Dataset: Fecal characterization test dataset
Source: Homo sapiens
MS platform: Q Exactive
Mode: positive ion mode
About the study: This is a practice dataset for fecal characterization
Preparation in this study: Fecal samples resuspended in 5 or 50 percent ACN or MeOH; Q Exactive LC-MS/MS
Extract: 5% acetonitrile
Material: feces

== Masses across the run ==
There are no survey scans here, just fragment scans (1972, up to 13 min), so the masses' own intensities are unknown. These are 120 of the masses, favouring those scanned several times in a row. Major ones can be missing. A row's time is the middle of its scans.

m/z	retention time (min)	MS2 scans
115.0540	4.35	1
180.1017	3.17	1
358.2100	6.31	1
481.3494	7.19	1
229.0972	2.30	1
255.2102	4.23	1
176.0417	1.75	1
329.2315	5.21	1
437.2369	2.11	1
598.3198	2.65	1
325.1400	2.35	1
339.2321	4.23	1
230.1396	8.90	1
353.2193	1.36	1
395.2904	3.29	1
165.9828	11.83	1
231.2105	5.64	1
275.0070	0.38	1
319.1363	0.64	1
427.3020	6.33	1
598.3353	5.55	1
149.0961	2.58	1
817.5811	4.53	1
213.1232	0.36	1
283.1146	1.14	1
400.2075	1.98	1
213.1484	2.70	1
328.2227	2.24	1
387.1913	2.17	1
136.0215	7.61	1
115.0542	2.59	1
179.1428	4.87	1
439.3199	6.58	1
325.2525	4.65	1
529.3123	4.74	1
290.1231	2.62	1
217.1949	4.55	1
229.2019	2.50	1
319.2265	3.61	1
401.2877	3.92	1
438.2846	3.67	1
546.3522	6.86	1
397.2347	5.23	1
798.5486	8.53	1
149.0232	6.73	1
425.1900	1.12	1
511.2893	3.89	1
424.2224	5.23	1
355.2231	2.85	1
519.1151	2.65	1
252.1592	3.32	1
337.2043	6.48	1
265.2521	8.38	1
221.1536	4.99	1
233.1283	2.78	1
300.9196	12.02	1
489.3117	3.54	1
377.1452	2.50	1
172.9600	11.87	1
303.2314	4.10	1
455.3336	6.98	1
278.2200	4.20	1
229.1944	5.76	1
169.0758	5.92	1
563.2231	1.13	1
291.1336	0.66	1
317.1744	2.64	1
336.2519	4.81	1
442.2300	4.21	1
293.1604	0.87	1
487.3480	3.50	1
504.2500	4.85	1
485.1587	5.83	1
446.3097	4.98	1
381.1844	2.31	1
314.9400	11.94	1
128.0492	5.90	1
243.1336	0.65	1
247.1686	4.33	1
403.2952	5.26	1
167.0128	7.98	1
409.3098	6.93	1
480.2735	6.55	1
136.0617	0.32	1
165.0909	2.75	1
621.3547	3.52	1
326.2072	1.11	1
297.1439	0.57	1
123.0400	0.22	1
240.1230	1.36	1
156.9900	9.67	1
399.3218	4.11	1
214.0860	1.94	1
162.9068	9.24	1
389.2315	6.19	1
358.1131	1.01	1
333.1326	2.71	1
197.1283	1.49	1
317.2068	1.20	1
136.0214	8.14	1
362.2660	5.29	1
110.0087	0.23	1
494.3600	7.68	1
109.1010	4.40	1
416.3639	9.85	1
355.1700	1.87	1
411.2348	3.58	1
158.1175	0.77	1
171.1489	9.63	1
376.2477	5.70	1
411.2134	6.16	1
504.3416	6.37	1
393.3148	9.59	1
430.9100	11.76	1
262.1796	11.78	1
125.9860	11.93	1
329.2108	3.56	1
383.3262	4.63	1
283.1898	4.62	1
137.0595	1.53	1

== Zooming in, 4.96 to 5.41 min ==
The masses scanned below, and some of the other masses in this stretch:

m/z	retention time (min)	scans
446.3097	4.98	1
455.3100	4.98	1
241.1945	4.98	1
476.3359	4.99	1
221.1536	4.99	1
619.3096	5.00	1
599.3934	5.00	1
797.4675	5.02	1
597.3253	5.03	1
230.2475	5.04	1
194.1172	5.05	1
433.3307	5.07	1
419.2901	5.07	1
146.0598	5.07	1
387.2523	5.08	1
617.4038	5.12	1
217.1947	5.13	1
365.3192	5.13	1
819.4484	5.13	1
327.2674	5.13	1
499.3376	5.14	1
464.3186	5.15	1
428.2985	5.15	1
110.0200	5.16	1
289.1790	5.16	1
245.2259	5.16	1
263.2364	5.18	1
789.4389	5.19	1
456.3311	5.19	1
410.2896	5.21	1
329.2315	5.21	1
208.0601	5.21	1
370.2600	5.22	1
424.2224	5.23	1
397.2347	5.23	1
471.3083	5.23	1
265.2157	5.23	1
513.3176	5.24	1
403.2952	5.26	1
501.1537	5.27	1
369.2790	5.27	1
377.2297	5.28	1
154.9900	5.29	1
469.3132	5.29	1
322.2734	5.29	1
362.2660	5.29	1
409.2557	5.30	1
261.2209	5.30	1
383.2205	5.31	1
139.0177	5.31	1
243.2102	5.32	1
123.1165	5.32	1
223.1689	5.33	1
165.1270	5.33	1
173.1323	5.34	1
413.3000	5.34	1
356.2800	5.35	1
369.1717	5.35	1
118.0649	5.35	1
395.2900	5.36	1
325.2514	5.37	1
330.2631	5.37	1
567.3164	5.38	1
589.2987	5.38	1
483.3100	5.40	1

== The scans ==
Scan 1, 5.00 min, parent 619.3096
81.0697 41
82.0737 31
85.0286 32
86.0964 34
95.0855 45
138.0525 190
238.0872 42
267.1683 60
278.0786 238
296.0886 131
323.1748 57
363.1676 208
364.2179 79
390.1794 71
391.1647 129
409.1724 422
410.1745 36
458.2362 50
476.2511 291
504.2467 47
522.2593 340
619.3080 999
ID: Likely formula C32H44N4O7 ([M+Na]+, ion C32H44N4NaO7+).
Peak assignments:
- 81.0697: C6H9+
- 85.0286: C4H5O2+
- 86.0964: C5H12N+
- 95.0855: C7H11+
- 138.0525: C5H9NNaO2+
- 238.0872: C15H12NO2+
- 267.1683: C12H24N2NaO3+
- 278.0786: C15H13NNaO3+
- 323.1748: C20H23N2O2+
- 391.1647: C23H23N2O4+
- 476.2511: C26H35N3NaO4+
- 504.2467: C27H35N3NaO5+
- 619.3080: C32H44N4NaO7+ precursor

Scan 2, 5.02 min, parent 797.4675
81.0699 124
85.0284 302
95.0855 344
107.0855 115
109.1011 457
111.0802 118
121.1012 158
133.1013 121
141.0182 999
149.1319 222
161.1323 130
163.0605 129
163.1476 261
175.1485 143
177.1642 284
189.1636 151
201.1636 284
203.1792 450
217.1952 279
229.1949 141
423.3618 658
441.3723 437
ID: [M+H]+ of C42H68O14; a weak lead is Soyasaponin III, CC1(C)CC(O)C2(C)CCC3(C)C(=CCC4C5(C)CCC(OC6OC(C(=O)O)C(O)C(O)C6OC6OC(CO)C(O)C(O)C6O)C(C)(CO)C5CCC43C)C2C1 or something close to it.
Peak assignments:
- 81.0699: C6H9+
- 85.0284: C4H5O2+
- 95.0855: C7H11+
- 107.0855: C8H11+
- 109.1011: C8H13+
- 111.0802: C7H11O+
- 121.1012: C9H13+
- 133.1013: C10H13+
- 141.0182: C6H5O4+
- 149.1319: C11H17+
- 161.1323: C12H17+
- 163.0605: C6H11O5+
- 163.1476: C12H19+
- 175.1485: C13H19+
- 177.1642: C13H21+
- 189.1636: C14H21+
- 201.1636: C15H21+
- 203.1792: C15H23+
- 217.1952: C16H25+
- 229.1949: C17H25+
- 423.3618: C30H47O+
- 441.3723: C30H49O2+
Chance of each structure for C42H68O14 [M+H]+:
- Soyasaponin III, CC1(C)CC(O)C2(C)CCC3(C)C(=CCC4C5(C)CCC(OC6OC(C(=O)O)C(O)C(O)C6OC6OC(CO)C(O)C(O)C6O)C(C)(CO)C5CCC43C)C2C1: 29%
- other: 71%

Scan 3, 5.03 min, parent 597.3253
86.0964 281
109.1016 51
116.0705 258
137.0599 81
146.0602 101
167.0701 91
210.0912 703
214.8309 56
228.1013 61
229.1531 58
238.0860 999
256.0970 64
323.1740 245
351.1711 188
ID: Ion formula probably C32H45N4O7+. Another ion of the same compound would help confirm this.
Peak assignments:
- 86.0964: C5H12N+
- 109.1016: C8H13+
- 116.0705: C5H10NO2+
- 137.0599: C8H9O2+
- 146.0602: C9H8NO+
- 167.0701: C9H11O3+
- 210.0912: C14H12NO+
- 228.1013: C14H14NO2+
- 238.0860: C15H12NO2+
- 256.0970: C15H14NO3+
- 323.1740: C20H23N2O2+
- 351.1711: C21H23N2O3+

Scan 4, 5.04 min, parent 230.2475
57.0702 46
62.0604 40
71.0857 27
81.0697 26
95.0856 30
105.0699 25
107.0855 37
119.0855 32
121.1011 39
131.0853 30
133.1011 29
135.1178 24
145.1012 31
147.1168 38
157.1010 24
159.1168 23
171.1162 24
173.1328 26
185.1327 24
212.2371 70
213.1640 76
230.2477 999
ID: Ion formula probably C14H32NO+.

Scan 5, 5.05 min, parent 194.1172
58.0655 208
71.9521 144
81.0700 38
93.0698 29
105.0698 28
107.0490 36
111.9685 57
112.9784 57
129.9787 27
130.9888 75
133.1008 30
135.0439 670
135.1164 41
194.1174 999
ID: Likely formula C11H16NO2 ([M]+, ion C11H16NO2+).
Peak assignments:
- 58.0655: C3H8N+
- 81.0700: C6H9+
- 93.0698: C7H9+
- 105.0698: C8H9+ (loss of C3H7NO2)
- 107.0490: C7H7O+ (loss of C4H9NO)
- 133.1008: C10H13+ (loss of CH3NO2)
- 135.0439: C8H7O2+ (loss of C3H9N)
- 135.1164: C10H15+ (loss of CHNO2)
- 194.1174: C11H16NO2+ precursor
Chance of each structure for C11H16NO2 [M]+:
- (4-carboxyphenyl)methyl-trimethylazanium, C[N+](C)(C)Cc1ccc(C(=O)O)cc1: 48%
- (3-carboxyphenyl)methyl-trimethylazanium, C[N+](C)(C)Cc1cccc(C(=O)O)c1: 3%
- other: 49%

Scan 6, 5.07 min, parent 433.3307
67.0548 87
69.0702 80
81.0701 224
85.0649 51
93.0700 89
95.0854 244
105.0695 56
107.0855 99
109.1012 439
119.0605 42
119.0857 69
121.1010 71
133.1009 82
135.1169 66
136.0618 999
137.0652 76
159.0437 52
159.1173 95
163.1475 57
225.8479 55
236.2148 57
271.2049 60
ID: Ion formula probably C27H45O4+. Another ion of the same compound would help confirm this.

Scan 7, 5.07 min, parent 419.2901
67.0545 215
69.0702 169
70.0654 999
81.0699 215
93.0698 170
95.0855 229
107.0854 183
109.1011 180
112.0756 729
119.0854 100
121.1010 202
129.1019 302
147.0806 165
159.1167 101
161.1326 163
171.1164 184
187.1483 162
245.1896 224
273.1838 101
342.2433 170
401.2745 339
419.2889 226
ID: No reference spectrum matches. No confident formula. Low-mass fragments fit 171.1164 C13H15+, 161.1326 C12H17+, 159.1167 C12H15+, 129.1019 C6H13N2O+, 121.1010 C9H13+, 119.0854 C9H11+, 112.0756 C6H10NO+, 109.1011 C8H13+, 107.0854 C8H11+, 95.0855 C7H11+, 93.0698 C7H9+, 81.0699 C6H9+, 70.0654 C4H8N+, 69.0702 C5H9+, 67.0545 C5H7+.

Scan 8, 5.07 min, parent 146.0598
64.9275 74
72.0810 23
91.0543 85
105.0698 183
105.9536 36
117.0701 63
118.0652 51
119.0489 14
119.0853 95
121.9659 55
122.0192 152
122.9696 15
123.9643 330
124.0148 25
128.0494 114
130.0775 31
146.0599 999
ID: Composition C9H8NO+; not identified further.

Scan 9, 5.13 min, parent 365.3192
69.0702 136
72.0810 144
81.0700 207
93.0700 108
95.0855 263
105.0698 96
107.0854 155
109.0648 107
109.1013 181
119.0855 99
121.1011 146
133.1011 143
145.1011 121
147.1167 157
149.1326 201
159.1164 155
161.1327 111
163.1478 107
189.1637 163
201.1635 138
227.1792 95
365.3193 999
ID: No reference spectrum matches. No confident formula. Low-mass fragments fit 163.1478 C12H19+, 161.1327 C12H17+, 159.1164 C12H15+, 149.1326 C11H17+, 147.1167 C11H15+, 145.1011 C11H13+, 133.1011 C10H13+, 121.1011 C9H13+, 119.0855 C9H11+, 109.1013 C8H13+, 109.0648 C7H9O+, 107.0854 C8H11+, 105.0698 C8H9+, 95.0855 C7H11+, 93.0700 C7H9+, 81.0700 C6H9+, 72.0810 C4H10N+, 69.0702 C5H9+.

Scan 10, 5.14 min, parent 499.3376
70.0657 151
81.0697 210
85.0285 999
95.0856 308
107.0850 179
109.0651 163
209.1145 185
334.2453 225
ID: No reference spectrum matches. No confident formula. Low-mass fragments fit 109.0651 C7H9O+, 107.0850 C8H11+, 95.0856 C7H11+, 85.0285 C4H5O2+, 81.0697 C6H9+, 70.0657 C4H8N+.

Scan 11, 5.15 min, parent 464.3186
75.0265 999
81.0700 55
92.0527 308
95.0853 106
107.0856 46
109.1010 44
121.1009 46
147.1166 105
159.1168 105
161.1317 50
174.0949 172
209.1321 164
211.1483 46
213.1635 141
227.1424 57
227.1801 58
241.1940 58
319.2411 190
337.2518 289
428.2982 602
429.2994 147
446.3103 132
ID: Tentatively CSCCNC(=O)CCC(C)C1CCC2C3C(O)CC4CC(O)CCC4(C)C3CC(O)C12C (C27H47NO4S, [M+H-H2O]+). Likely class: Steroids and steroid derivatives.
Peak assignments:
- 75.0265: C3H7S+
- 81.0700: C6H9+
- 92.0527: C3H10NS+
- 95.0853: C7H11+
- 107.0856: C8H11+
- 109.1010: C8H13+
- 121.1009: C9H13+
- 147.1166: C11H15+
- 159.1168: C12H15+
- 161.1317: C12H17+
- 174.0949: C8H16NOS+
- 209.1321: C16H17+
- 211.1483: C16H19+
- 213.1635: C16H21+
- 227.1424: C16H19O+
- 227.1801: C17H23+
- 241.1940: C18H25+
- 319.2411: C24H31+
- 337.2518: C24H33O+
- 428.2982: C27H42NOS+ (loss of 2 H2O)
- 446.3103: C27H44NO2S+ (loss of H2O)
Chance of each structure for C27H47NO4S [M+H-H2O]+:
- CSCCNC(=O)CCC(C)C1CCC2C3C(O)CC4CC(O)CCC4(C)C3CC(O)C12C: 58%
- CSCCNC(=O)CCC(C)C1CCC2C3C(O)C(O)C4CC(O)CCC4(C)C3CCC12C: 9%
- other: 33%

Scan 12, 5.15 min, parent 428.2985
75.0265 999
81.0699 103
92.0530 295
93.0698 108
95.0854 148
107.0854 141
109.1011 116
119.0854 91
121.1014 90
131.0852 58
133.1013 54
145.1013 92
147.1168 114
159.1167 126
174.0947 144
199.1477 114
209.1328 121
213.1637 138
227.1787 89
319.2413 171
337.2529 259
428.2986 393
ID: Ion formula probably C27H42NOS+.
Peak assignments:
- 75.0265: C3H7S+
- 81.0699: C6H9+
- 92.0530: C3H10NS+
- 93.0698: C7H9+
- 95.0854: C7H11+
- 107.0854: C8H11+
- 109.1011: C8H13+
- 119.0854: C9H11+
- 121.1014: C9H13+
- 131.0852: C10H11+
- 133.1013: C10H13+
- 145.1013: C11H13+
- 147.1168: C11H15+
- 159.1167: C12H15+
- 174.0947: C8H16NOS+
- 199.1477: C15H19+
- 209.1328: C16H17+
- 213.1637: C16H21+
- 227.1787: C17H23+
- 319.2413: C24H31+
- 337.2529: C24H33O+ (loss of C3H9NS)
- 428.2986: C27H42NOS+ precursor
Chance of each structure for C27H45NO3S [M+H-2H2O]+:
- CSCCNC(=O)CCC(C)C1CCC2C3C=CC4CC(O)CCC4(C)C3CC(O)C12C (in silico): 19%
- other: 81%

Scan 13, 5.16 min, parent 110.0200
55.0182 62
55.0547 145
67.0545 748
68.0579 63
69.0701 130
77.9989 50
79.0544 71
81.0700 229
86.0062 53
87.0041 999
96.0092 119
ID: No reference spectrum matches. No confident formula. Low-mass fragments fit 55.0182 C3H3O+.

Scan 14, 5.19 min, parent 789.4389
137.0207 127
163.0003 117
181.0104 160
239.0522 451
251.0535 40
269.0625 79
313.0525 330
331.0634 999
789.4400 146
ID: Likely formula C41H66O13 ([M+Na]+, ion C41H66NaO13+).
Peak assignments:
- 137.0207: C5H6NaO3+
- 163.0003: C6H4NaO4+
- 181.0104: C6H6NaO5+
- 239.0522: C9H12NaO6+
- 251.0535: C10H12NaO6+
- 269.0625: C10H14NaO7+
- 313.0525: C11H14NaO9+
- 331.0634: C11H16NaO10+
- 789.4400: C41H66NaO13+ precursor

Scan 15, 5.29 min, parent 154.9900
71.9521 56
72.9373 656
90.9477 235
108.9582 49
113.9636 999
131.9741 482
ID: Likely inorganic or metal-containing ion.

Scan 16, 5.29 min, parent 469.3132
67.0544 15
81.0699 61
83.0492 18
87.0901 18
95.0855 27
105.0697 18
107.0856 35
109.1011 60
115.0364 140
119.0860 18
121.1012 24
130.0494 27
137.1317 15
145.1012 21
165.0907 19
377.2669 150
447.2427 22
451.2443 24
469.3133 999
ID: Likely formula C24H46O7 ([M+Na]+, ion C24H46NaO7+).
Peak assignments:
- 67.0544: C5H7+
- 81.0699: C6H9+
- 83.0492: C5H7O+
- 95.0855: C7H11+
- 105.0697: C8H9+
- 107.0856: C8H11+
- 109.1011: C8H13+
- 115.0364: C3H8NaO3+
- 119.0860: C9H11+
- 121.1012: C9H13+
- 137.1317: C10H17+
- 145.1012: C11H13+
- 165.0907: C10H13O2+
- 469.3133: C24H46NaO7+ precursor

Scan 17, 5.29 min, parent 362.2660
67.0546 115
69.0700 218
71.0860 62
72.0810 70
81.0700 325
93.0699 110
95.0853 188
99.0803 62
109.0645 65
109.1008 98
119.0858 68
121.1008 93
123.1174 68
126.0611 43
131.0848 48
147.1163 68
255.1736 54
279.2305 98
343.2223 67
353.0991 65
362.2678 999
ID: Likely the lipid FA 18:1 amide of glycine (C20H37NO3, [M+Na]+).
Peak assignments:
- 67.0546: C5H7+
- 69.0700: C5H9+
- 71.0860: C5H11+
- 72.0810: C4H10N+
- 81.0700: C6H9+
- 93.0699: C7H9+
- 95.0853: C7H11+
- 99.0803: C6H11O+
- 109.0645: C7H9O+
- 109.1008: C8H13+
- 119.0858: C9H11+
- 121.1008: C9H13+
- 123.1174: C9H15+
- 131.0848: C10H11+
- 147.1163: C11H15+
- 279.2305: C16H32NaO2+ (loss of C4H5NO)
- 362.2678: C20H37NNaO3+ precursor

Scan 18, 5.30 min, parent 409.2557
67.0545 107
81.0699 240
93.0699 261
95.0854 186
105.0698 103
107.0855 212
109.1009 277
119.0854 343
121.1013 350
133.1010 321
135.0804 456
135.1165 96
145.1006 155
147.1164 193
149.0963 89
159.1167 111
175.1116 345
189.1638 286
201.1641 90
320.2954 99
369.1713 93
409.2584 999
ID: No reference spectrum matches. No confident formula. Low-mass fragments fit 159.1167 C12H15+, 149.0963 C10H13O+, 147.1164 C11H15+, 145.1006 C11H13+, 135.1165 C10H15+, 135.0804 C9H11O+, 133.1010 C10H13+, 121.1013 C9H13+, 119.0854 C9H11+, 109.1009 C8H13+, 107.0855 C8H11+, 105.0698 C8H9+, 95.0854 C7H11+, 93.0699 C7H9+, 81.0699 C6H9+, 67.0545 C5H7+.

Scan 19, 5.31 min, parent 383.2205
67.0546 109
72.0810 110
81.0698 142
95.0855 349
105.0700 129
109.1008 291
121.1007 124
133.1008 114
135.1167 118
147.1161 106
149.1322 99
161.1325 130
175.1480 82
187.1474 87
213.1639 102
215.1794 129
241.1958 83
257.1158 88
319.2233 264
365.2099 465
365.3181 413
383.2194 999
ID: Ion formula probably C22H32NaO4+. A better scan would help confirm this.
Peak assignments:
- 67.0546: C5H7+
- 81.0698: C6H9+
- 95.0855: C7H11+
- 105.0700: C8H9+
- 109.1008: C8H13+
- 121.1007: C9H13+
- 133.1008: C10H13+
- 135.1167: C10H15+
- 147.1161: C11H15+
- 149.1322: C11H17+
- 161.1325: C12H17+
- 175.1480: C13H19+
- 187.1474: C14H19+
- 213.1639: C16H21+
- 215.1794: C16H23+
- 241.1958: C18H25+
- 257.1158: C14H18NaO3+
- 365.2099: C22H30NaO3+ (loss of H2O)
- 383.2194: C22H32NaO4+ precursor

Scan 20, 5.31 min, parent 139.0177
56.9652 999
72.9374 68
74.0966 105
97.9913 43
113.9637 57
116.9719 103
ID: Likely inorganic or metal-containing ion.

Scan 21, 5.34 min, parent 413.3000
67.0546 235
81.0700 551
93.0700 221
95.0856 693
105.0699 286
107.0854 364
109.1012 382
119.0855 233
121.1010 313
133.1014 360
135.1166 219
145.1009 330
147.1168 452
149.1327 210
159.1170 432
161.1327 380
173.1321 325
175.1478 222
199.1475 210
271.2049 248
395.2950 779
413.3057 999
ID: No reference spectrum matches. No confident formula. Low-mass fragments fit 173.1321 C13H17+, 161.1327 C12H17+, 159.1170 C12H15+, 149.1327 C11H17+, 147.1168 C11H15+, 145.1009 C11H13+, 135.1166 C10H15+, 133.1014 C10H13+, 121.1010 C9H13+, 119.0855 C9H11+, 109.1012 C8H13+, 107.0854 C8H11+, 105.0699 C8H9+, 95.0856 C7H11+, 93.0700 C7H9+, 81.0700 C6H9+, 67.0546 C5H7+.

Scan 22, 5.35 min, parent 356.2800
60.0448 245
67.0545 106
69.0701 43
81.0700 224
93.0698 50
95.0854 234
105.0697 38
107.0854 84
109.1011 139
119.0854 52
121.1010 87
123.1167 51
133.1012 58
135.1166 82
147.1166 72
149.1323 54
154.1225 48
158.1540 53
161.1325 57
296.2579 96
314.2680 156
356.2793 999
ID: Likely formula C20H37NO4 ([M+H]+, ion C20H38NO4+).
Peak assignments:
- 60.0448: C2H6NO+
- 67.0545: C5H7+
- 69.0701: C5H9+
- 81.0700: C6H9+
- 93.0698: C7H9+
- 95.0854: C7H11+
- 105.0697: C8H9+
- 107.0854: C8H11+
- 109.1011: C8H13+
- 119.0854: C9H11+
- 121.1010: C9H13+
- 123.1167: C9H15+
- 133.1012: C10H13+
- 135.1166: C10H15+
- 147.1166: C11H15+
- 149.1323: C11H17+
- 154.1225: C9H16NO+
- 158.1540: C9H20NO+
- 161.1325: C12H17+
- 296.2579: C18H34NO2+ (loss of C2H4O2)
- 314.2680: C18H36NO3+ (loss of C2H2O)
- 356.2793: C20H38NO4+ precursor

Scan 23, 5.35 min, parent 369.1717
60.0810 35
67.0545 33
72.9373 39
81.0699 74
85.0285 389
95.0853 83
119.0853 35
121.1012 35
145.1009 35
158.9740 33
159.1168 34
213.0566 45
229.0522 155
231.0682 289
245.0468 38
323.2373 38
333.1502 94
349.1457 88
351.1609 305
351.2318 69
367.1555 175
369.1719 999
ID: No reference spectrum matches. Formula candidates: C21H26N2O2P+ 0.10. Mass differences fit H2O to 351.1609, 2 H2O to 333.1502. Low-mass fragments fit 159.1168 C12H15+, 145.1009 C11H13+, 121.1012 C9H13+, 119.0853 C9H11+, 95.0853 C7H11+, 85.0285 C4H5O2+, 81.0699 C6H9+, 67.0545 C5H7+, 60.0810 C3H10N+.

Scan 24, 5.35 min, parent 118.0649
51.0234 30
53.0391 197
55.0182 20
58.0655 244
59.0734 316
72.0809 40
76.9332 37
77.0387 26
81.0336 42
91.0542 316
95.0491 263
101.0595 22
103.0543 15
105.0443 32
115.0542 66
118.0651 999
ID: Composition C8H8N+; not identified further.

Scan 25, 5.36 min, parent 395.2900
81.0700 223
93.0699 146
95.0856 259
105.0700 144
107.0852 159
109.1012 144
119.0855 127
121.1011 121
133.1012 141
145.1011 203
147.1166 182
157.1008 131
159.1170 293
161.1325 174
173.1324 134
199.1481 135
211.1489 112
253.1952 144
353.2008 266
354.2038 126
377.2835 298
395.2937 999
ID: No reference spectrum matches. No confident formula. Low-mass fragments fit 173.1324 C13H17+, 161.1325 C12H17+, 159.1170 C12H15+, 157.1008 C12H13+, 147.1166 C11H15+, 145.1011 C11H13+, 133.1012 C10H13+, 121.1011 C9H13+, 119.0855 C9H11+, 109.1012 C8H13+, 107.0852 C8H11+, 105.0700 C8H9+, 95.0856 C7H11+, 93.0699 C7H9+, 81.0700 C6H9+.

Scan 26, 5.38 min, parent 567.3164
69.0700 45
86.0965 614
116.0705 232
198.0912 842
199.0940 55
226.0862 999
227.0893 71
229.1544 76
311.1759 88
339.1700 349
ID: Likely formula C31H42N4O6 ([M+H]+, ion C31H43N4O6+). Another ion of the same compound would help confirm this.
Peak assignments:
- 69.0700: C5H9+
- 86.0965: C5H12N+
- 116.0705: C5H10NO2+
- 198.0912: C13H12NO+
- 226.0862: C14H12NO2+
- 229.1544: C11H21N2O3+
- 311.1759: C19H23N2O2+
- 339.1700: C20H23N2O3+

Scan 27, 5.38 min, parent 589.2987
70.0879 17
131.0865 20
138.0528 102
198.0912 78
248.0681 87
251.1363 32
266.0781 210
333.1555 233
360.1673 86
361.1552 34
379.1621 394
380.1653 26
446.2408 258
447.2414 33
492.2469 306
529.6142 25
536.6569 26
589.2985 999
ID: Comes out with scan 26, and the two masses fit one molecule, C31H42N4O6, as [M+H]+ there and [M+Na]+ here. So this ion is probably C31H42N4NaO6+.
Peak assignments:
- 138.0528: C5H9NNaO2+
- 198.0912: C13H12NO+
- 248.0681: C14H11NNaO2+
- 251.1363: C11H20N2NaO3+
- 333.1555: C16H21N4O4+
- 360.1673: C20H23N3NaO2+
- 361.1552: C22H21N2O3+
- 446.2408: C25H33N3NaO3+
- 492.2469: C26H35N3NaO5+ (loss of C5H7NO)
- 589.2985: C31H42N4NaO6+ precursor

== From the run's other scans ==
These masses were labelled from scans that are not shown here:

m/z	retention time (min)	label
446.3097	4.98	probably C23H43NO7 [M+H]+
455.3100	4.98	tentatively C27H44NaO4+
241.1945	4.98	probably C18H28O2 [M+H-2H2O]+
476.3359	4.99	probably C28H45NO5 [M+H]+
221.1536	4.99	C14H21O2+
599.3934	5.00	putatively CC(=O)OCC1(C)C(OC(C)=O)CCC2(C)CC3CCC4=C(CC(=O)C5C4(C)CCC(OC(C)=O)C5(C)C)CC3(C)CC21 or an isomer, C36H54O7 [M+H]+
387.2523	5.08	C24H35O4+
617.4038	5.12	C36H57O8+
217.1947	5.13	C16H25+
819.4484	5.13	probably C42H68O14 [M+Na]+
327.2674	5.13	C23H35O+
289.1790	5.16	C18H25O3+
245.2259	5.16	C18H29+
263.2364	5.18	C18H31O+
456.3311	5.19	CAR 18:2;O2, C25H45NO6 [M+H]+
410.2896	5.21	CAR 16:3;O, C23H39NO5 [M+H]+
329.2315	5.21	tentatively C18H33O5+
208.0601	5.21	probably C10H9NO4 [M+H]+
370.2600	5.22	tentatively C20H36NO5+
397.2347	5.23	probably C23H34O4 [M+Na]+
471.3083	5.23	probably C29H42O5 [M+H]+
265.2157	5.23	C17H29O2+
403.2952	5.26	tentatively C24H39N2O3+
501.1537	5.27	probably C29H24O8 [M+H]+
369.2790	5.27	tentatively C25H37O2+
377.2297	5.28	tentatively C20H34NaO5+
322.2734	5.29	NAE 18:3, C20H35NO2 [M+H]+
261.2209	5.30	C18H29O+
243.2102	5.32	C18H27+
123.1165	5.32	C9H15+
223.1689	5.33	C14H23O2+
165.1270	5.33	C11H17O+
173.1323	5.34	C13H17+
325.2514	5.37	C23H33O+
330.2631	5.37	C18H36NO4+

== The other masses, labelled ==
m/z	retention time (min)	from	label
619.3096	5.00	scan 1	probably C32H44N4O7 [M+Na]+
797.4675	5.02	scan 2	tentatively Soyasaponin III or an isomer, C42H68O14 [M+H]+
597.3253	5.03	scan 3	tentatively C32H45N4O7+
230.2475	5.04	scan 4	tentatively C14H32NO+
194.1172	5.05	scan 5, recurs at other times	probably C11H16NO2 [M]+ (perhaps background, or a peak's tail)
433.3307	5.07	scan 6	tentatively C27H45O4+
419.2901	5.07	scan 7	no label
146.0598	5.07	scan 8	probably C9H8NO+
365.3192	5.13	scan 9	no label
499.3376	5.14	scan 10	no label
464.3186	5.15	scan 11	tentatively CSCCNC(=O)CCC(C)C1CCC2C3C(O)CC4CC(O)CCC4(C)C3CC(O)C12C, C27H47NO4S [M+H-H2O]+
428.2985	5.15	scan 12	tentatively C27H42NOS+
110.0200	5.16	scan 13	no label
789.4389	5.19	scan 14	probably C41H66O13 [M+Na]+
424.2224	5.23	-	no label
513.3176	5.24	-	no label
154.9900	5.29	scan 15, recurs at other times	probably an inorganic or metal-containing ion (perhaps background, or a peak's tail)
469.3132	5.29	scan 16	probably C24H46O7 [M+Na]+
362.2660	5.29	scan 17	likely FA 18:1 amide of glycine, C20H37NO3 [M+Na]+
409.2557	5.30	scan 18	no label
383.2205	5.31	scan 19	tentatively C22H32NaO4+
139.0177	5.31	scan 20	probably an inorganic or metal-containing ion
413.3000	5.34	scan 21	no label
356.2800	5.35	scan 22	probably C20H37NO4 [M+H]+
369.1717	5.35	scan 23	no label
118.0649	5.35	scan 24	probably C8H8N+
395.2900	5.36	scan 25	no label
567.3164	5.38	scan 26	probably C31H42N4O6 [M+H]+
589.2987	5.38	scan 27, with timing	probably [M+Na]+ of the molecule that gives 567.3164 (C31H42N4O6)
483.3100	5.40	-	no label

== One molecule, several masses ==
- At 5.38 min, 2 masses probably come from one molecule, C31H42N4O6: 567.3164 [M+H]+ and 589.2987 [M+Na]+.